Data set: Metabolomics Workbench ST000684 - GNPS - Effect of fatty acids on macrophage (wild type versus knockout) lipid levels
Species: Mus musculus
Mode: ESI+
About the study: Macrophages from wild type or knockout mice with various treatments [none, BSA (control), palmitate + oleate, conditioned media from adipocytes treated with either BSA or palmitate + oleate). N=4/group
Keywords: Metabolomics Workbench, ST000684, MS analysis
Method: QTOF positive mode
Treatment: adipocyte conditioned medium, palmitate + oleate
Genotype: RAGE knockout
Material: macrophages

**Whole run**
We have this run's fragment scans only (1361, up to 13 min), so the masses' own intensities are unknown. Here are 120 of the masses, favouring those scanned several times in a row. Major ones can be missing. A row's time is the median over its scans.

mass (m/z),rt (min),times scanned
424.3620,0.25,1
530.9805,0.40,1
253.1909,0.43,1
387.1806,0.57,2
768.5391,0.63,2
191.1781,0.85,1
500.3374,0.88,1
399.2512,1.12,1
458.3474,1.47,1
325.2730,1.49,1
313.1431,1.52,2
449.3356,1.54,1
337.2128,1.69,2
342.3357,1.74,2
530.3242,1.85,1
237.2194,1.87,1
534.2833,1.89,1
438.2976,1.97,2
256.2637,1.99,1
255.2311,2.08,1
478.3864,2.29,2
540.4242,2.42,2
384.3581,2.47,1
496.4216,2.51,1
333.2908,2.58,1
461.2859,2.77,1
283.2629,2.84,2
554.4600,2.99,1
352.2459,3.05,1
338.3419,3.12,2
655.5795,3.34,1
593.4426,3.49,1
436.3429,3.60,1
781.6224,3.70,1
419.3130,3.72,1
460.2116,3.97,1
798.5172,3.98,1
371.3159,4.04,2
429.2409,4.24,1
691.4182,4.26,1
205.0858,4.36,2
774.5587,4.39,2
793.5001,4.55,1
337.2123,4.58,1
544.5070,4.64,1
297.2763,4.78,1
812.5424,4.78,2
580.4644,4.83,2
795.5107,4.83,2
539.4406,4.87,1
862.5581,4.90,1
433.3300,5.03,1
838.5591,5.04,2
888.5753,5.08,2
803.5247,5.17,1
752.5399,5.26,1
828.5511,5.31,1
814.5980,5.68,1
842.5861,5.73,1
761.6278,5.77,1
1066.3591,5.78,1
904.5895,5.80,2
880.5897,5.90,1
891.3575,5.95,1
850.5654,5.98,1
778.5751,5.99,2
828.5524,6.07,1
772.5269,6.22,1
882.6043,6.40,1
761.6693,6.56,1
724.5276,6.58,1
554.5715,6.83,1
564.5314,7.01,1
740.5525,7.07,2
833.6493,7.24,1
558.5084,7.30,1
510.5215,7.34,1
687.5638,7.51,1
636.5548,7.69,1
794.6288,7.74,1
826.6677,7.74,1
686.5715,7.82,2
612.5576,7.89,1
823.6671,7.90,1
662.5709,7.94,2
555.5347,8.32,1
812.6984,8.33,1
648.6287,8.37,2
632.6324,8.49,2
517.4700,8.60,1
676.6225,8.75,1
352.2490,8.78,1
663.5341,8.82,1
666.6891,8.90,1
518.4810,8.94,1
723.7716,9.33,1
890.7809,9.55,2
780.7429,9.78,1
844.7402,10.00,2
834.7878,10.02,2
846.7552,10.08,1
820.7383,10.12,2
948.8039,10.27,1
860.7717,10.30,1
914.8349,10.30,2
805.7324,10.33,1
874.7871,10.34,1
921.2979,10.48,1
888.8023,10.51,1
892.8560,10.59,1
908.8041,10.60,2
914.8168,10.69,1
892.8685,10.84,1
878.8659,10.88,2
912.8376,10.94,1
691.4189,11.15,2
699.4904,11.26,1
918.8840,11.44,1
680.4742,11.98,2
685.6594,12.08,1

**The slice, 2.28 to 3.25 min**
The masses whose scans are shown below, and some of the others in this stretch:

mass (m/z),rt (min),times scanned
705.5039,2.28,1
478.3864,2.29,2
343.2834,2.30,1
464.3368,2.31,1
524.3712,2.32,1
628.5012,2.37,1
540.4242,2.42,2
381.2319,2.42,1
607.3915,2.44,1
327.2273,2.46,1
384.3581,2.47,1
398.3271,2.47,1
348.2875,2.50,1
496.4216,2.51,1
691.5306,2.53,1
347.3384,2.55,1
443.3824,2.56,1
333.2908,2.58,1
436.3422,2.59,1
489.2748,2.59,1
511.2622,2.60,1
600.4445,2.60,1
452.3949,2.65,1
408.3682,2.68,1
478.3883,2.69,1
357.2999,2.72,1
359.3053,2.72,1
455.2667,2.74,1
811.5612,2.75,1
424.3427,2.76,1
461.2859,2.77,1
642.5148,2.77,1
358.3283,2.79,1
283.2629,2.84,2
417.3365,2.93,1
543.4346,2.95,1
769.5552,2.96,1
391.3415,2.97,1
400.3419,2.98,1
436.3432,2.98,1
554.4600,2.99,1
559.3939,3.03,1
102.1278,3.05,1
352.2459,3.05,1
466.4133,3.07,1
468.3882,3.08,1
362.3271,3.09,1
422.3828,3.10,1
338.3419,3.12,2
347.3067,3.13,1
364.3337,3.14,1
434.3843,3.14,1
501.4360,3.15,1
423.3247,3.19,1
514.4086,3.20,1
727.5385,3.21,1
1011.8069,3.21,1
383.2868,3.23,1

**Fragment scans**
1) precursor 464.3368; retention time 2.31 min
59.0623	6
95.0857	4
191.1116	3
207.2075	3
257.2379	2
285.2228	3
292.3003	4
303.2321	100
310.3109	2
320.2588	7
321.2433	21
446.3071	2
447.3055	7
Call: Ion formula C27H46NO5+; adduct and structure open.
Annotated peaks: 292.3003 = C20H38N+ | 303.2321 = C20H31O2+ | 320.2588 = C20H34NO2+ | 321.2433 = C20H33O3+
Chance of each structure for C27H42O5 [M+NH4]+: CC(C)CCCC(C)C1CCC2C(=CC(=O)OC3(C)CCC(O)CC3=O)C(=O)CCC21C: 0.18 | none of these: 0.82

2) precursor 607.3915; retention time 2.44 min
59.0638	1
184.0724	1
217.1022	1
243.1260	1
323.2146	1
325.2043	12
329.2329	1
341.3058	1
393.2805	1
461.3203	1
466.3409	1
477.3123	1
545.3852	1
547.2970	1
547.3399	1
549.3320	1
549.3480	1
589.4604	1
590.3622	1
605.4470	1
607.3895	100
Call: Ranked ion formulas (unconfirmed): C32H55N4O5S+ 0.09.

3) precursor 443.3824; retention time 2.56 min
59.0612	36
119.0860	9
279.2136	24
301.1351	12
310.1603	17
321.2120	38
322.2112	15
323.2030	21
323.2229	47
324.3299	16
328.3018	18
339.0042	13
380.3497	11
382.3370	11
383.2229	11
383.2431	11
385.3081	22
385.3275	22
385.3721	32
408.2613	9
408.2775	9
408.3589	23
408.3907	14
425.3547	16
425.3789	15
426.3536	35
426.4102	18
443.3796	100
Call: By mass alone: 119.0860 C9H11+, 59.0612 C2H7N2+.

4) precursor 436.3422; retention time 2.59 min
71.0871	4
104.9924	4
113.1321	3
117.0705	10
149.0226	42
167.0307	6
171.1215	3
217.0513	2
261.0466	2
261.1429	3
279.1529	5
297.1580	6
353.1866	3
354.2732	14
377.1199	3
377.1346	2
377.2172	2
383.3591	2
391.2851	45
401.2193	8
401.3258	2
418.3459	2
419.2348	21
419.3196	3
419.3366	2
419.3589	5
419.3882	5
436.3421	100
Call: Ion formula C26H46NO4+; adduct and structure open. Likely class: Benzene and substituted derivatives.
Annotated peaks: 113.1321 = C8H17+ | 117.0705 = C9H9+ | 149.0226 = C8H5O3+ | 391.2851 = C24H39O4+ (C2H7N lost) | 436.3421 = precursor
Chance of each structure for C26H42O4 [M+NH4]+: Diisononyl phthalate, CC(C)CCCCCCOC(=O)c1ccccc1C(=O)OCCCCCCC(C)C: 0.28 | Octyl decyl phthalate, CCCCCCCCCCOC(=O)c1ccccc1C(=O)OCCCCCCCC: 0.08 | Dinonyl phthalate, CCCCCCCCCOC(=O)c1ccccc1C(=O)OCCCCCCCCC: 0.07 | 2-(16-methylheptadecan-5-yloxycarbonyl)benzoic acid, CCCCC(CCCCCCCCCCC(C)C)OC(=O)c1ccccc1C(=O)O: 0.05 | 2-(2-methylheptadecan-4-yloxycarbonyl)benzoic acid, CCCCCCCCCCCCCC(CC(C)C)OC(=O)c1ccccc1C(=O)O: 0.04 | none of these: 0.48

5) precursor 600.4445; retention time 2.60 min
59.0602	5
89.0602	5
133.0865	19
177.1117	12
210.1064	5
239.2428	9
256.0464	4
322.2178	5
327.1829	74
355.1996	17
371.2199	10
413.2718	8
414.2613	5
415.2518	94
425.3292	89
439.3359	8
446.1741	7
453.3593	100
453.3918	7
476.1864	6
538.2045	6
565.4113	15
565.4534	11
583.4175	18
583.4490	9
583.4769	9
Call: Neutral losses: NH3 to 583.4175. By mass alone: 133.0865 C6H13O3+, 59.0602 C2H7N2+. Possible markers: 133.0865 (polyethylene glycol unit).

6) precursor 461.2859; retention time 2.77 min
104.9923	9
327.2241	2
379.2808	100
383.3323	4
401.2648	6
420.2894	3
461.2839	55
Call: Ranked ion formulas (unconfirmed): C22H41N2O8+ 0.26.

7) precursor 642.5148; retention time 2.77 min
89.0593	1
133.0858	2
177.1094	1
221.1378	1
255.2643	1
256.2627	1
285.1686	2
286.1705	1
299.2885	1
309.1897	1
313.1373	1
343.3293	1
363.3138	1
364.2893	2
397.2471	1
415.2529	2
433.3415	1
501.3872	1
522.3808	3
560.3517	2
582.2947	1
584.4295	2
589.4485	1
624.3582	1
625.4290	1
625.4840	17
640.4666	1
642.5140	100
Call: Ion formula C33H72NO10+; adduct and structure open. A better scan would help confirm this.

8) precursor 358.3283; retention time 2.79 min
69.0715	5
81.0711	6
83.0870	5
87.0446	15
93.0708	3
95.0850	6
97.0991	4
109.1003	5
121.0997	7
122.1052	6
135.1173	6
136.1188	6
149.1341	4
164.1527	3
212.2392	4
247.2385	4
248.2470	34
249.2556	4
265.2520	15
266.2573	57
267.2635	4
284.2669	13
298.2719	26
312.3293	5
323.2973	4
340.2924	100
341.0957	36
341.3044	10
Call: By mass alone: 135.1173 C10H15+, 95.0850 C7H11+, 87.0446 C4H7O2+.

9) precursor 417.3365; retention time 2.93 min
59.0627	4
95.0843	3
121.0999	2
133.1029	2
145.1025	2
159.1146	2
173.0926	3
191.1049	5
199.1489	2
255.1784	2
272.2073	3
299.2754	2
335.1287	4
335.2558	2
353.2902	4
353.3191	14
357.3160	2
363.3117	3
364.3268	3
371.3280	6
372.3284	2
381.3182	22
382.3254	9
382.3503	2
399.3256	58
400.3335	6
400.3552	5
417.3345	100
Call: C27H45O3+; most likely C27H44O3 as [M+H]+. No structure assigned. A better scan would help confirm this.
Annotated peaks: 353.3191 = C26H41+ (CH2O2 + H2O lost) | 399.3256 = C27H43O2+ (H2O lost) | 400.3335 = C27H44O2+• | 417.3345 = precursor
Chance of each structure for C27H44O3 [M+H]+: Secalciferol, C=C1CCC(O)CC1=CC=C1CCCC2(C)C1CCC2C(C)CCC(O)C(C)(C)O: 0.32 | Tacalcitol, C=C1C(=CC=C2CCCC3(C)C2CCC3C(C)CCC(O)C(C)C)CC(O)CC1O: 0.25 | 3-hydroxy-5-cholestenoic acid, CC(CCCC(C)C1CCC2C3CC=C4CC(O)CCC4(C)C3CCC12C)C(=O)O: 0.03 | none of these: 0.40

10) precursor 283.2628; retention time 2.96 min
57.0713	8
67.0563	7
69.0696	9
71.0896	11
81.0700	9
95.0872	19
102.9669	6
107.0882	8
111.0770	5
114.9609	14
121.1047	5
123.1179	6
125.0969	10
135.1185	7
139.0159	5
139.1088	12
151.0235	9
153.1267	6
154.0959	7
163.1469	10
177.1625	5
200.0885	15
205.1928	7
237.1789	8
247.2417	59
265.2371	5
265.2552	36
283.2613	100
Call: Ion formula C18H35O2+; adduct and structure open.

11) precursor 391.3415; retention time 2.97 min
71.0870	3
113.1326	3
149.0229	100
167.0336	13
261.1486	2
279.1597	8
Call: Best ion formula, uncertain: C22H47O5+. This spectrum alone may not be enough to confirm it.

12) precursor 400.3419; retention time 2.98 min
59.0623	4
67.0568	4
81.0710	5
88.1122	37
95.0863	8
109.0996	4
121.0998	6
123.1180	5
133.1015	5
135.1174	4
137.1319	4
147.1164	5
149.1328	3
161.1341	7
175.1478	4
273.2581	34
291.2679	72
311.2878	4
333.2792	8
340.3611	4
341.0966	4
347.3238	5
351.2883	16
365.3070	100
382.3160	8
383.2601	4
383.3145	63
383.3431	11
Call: Ion formula C23H46NO4+; adduct and structure open.
Annotated peaks: 95.0863 = C7H11+ | 133.1015 = C10H13+ | 135.1174 = C10H15+ | 147.1164 = C11H15+ | 175.1478 = C13H19+ | 273.2581 = C20H33+ | 291.2679 = C20H35O+ | 333.2792 = C22H37O2+ | 351.2883 = C22H39O3+ | 383.3145 = C23H43O4+ (NH3 lost)

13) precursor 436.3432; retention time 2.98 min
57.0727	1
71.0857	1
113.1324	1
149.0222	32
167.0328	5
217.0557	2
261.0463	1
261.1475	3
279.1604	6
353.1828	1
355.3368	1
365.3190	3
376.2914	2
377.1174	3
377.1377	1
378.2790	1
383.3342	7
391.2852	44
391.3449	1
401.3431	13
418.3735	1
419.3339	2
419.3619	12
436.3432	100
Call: Best ion formula, uncertain: C26H46NO4+. A better scan would help confirm this.

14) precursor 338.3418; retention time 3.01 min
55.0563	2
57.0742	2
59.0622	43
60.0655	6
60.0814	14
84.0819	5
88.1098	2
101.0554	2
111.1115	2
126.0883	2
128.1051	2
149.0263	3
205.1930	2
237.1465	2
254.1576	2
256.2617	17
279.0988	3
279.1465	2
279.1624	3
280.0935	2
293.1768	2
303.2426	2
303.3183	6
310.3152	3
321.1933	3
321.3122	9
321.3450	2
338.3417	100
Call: Best ion formula, uncertain: C22H44NO+. A better scan would help confirm this.

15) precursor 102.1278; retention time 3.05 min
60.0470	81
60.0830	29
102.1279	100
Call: Best ion formula, uncertain: C6H16N+.

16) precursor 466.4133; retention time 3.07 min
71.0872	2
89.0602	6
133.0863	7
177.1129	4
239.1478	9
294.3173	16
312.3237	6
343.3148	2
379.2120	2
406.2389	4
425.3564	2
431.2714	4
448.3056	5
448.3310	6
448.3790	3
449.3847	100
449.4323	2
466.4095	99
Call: C25H56NO6+; most likely C25H52O6 as [M+NH4]+. No structure assigned. Likely class: Organooxygen compounds. A better scan would help confirm this.
Annotated peaks: 239.1478 = C10H23O6+ | 449.3847 = C25H53O6+ (NH3 lost) | 466.4095 = precursor
Chance of each structure for C25H52O6 [M+NH4]+: CCCCCCCCCCCCCCCOCCOCCOCCOCCOCCO: 0.44 | none of these: 0.56

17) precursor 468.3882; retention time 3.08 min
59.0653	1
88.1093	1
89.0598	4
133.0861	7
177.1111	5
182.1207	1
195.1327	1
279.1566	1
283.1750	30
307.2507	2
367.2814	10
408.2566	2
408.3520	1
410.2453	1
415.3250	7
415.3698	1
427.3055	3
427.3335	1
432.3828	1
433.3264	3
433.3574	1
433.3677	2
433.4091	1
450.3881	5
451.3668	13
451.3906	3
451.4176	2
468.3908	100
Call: Tentatively Hexaethylene glycol monododecyl ether, CCCCCCCCCCCCOCCOCCOCCOCCOCCOCCO or a related isomer (C24H50O7, [M+NH4]+).
Annotated peaks: 283.1750 = C12H27O7+ | 468.3908 = precursor
Chance of each structure for C24H50O7 [M+NH4]+: Hexaethylene glycol monododecyl ether, CCCCCCCCCCCCOCCOCCOCCOCCOCCOCCO: 0.40 | CC(C)CC(C)CC(OCCOCCOCCOCCOCCOCCO)C(C)(C)C: 0.04 | none of these: 0.56

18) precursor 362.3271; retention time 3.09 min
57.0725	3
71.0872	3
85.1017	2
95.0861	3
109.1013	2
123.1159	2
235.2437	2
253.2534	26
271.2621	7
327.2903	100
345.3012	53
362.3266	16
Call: Likely the lipid MG 17:0 (C20H40O4, [M+NH4]+).
Annotated peaks: 253.2534 = C17H33O+ | 271.2621 = C17H35O2+ (C3H9NO2 lost) | 327.2903 = C20H39O3+ (H2O + NH3 lost) | 345.3012 = C20H41O4+ (NH3 lost) | 362.3266 = precursor

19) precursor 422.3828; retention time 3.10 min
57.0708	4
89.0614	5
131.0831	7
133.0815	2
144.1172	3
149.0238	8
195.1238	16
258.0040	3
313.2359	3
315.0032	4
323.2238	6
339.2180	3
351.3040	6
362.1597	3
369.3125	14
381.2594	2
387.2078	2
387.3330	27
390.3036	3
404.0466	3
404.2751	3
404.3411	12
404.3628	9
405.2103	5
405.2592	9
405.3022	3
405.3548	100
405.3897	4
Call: C23H52NO5+; most likely C23H48O5 as [M+NH4]+. No structure assigned. A better scan would help confirm this.
Annotated peaks: 57.0708 = C4H9+ | 405.3548 = C23H49O5+ (NH3 lost)
Chance of each structure for C23H48O5 [M+NH4]+: 2-[2-[2-(2-pentadecoxyethoxy)ethoxy]ethoxy]ethanol, CCCCCCCCCCCCCCCOCCOCCOCCOCCO: 0.45 | none of these: 0.55

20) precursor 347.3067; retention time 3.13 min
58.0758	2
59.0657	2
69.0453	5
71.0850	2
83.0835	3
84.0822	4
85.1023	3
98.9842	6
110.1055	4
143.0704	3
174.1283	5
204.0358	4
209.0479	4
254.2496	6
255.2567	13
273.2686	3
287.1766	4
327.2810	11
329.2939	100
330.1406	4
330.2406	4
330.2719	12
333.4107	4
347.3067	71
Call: Best ion formula, uncertain: C20H44O2P+. A better scan would help confirm this.

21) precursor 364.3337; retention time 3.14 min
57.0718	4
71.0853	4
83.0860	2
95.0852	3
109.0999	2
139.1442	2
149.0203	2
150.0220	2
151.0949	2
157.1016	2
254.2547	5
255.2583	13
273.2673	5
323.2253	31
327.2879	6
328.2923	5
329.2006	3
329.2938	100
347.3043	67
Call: Best ion formula, uncertain: C20H47NO2P+. Another ion of the same compound would help confirm this.

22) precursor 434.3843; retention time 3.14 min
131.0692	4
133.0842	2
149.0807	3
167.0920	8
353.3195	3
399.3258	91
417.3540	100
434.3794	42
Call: Best ion formula, uncertain: C24H52NO5+. Another ion of the same compound would help confirm this.

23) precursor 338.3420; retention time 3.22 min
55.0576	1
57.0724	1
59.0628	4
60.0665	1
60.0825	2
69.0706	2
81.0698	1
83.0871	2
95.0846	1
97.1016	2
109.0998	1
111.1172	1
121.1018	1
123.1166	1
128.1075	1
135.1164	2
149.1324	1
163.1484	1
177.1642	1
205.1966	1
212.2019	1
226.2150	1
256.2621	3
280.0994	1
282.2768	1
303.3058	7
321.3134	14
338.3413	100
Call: C22H44NO+; most likely C22H43NO as [M+H]+. No structure assigned. Likely class: Fatty Acyls.
Annotated peaks: 69.0706 = C5H9+ | 81.0698 = C6H9+ | 95.0846 = C7H11+ | 97.1016 = C7H13+ | 111.1172 = C8H15+ | 121.1018 = C9H13+ | 123.1166 = C9H15+ | 128.1075 = C7H14NO+ | 135.1164 = C10H15+ | 149.1324 = C11H17+ | 163.1484 = C12H19+ | 177.1642 = C13H21+ | 212.2019 = C13H26NO+ | 256.2621 = C16H34NO+ (C6H10 lost) | 303.3058 = C22H39+ (H2O + NH3 lost) | 321.3134 = C22H41O+ (NH3 lost) | 338.3413 = precursor

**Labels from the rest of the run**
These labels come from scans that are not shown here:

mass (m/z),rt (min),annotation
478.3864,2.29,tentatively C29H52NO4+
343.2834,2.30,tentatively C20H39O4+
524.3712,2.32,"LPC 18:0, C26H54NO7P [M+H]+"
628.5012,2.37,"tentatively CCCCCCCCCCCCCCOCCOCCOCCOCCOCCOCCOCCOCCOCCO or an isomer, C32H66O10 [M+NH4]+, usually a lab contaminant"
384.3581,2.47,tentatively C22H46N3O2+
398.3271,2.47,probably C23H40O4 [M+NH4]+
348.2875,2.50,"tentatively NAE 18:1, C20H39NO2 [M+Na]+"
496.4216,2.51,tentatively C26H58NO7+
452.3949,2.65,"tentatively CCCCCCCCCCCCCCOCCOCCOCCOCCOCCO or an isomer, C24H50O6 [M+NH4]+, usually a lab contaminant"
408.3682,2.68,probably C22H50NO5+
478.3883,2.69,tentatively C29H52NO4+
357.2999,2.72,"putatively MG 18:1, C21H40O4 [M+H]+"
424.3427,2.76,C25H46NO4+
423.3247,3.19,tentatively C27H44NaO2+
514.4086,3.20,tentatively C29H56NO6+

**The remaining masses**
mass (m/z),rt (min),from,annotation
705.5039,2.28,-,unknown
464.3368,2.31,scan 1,C27H46NO5+
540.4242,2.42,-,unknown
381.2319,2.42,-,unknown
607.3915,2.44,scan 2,unknown
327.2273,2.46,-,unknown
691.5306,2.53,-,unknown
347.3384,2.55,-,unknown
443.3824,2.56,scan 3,unknown
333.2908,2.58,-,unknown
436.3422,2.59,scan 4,C26H46NO4+
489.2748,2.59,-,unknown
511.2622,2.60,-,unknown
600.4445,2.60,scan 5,unknown
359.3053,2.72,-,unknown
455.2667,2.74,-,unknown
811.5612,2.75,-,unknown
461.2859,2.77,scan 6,unknown
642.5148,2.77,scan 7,probably C33H72NO10+
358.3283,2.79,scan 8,unknown
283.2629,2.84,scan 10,probably C18H35O2+
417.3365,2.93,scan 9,probably C27H44O3 [M+H]+
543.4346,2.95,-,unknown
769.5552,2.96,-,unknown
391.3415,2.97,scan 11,tentatively C22H47O5+
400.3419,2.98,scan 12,C23H46NO4+
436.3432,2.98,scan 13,tentatively C26H46NO4+
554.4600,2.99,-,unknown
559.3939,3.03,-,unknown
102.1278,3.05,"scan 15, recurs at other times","tentatively C6H16N+ (perhaps background, or a peak's tail)"
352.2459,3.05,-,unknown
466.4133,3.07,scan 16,probably C25H52O6 [M+NH4]+
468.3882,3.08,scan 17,"tentatively Hexaethylene glycol monododecyl ether or an isomer, C24H50O7 [M+NH4]+, usually a lab contaminant"
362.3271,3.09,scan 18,"likely MG 17:0, C20H40O4 [M+NH4]+"
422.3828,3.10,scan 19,probably C23H48O5 [M+NH4]+
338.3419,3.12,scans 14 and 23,probably C22H43NO [M+H]+
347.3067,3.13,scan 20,tentatively C20H44O2P+
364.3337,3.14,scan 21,tentatively C20H47NO2P+
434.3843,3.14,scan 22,tentatively C24H52NO5+
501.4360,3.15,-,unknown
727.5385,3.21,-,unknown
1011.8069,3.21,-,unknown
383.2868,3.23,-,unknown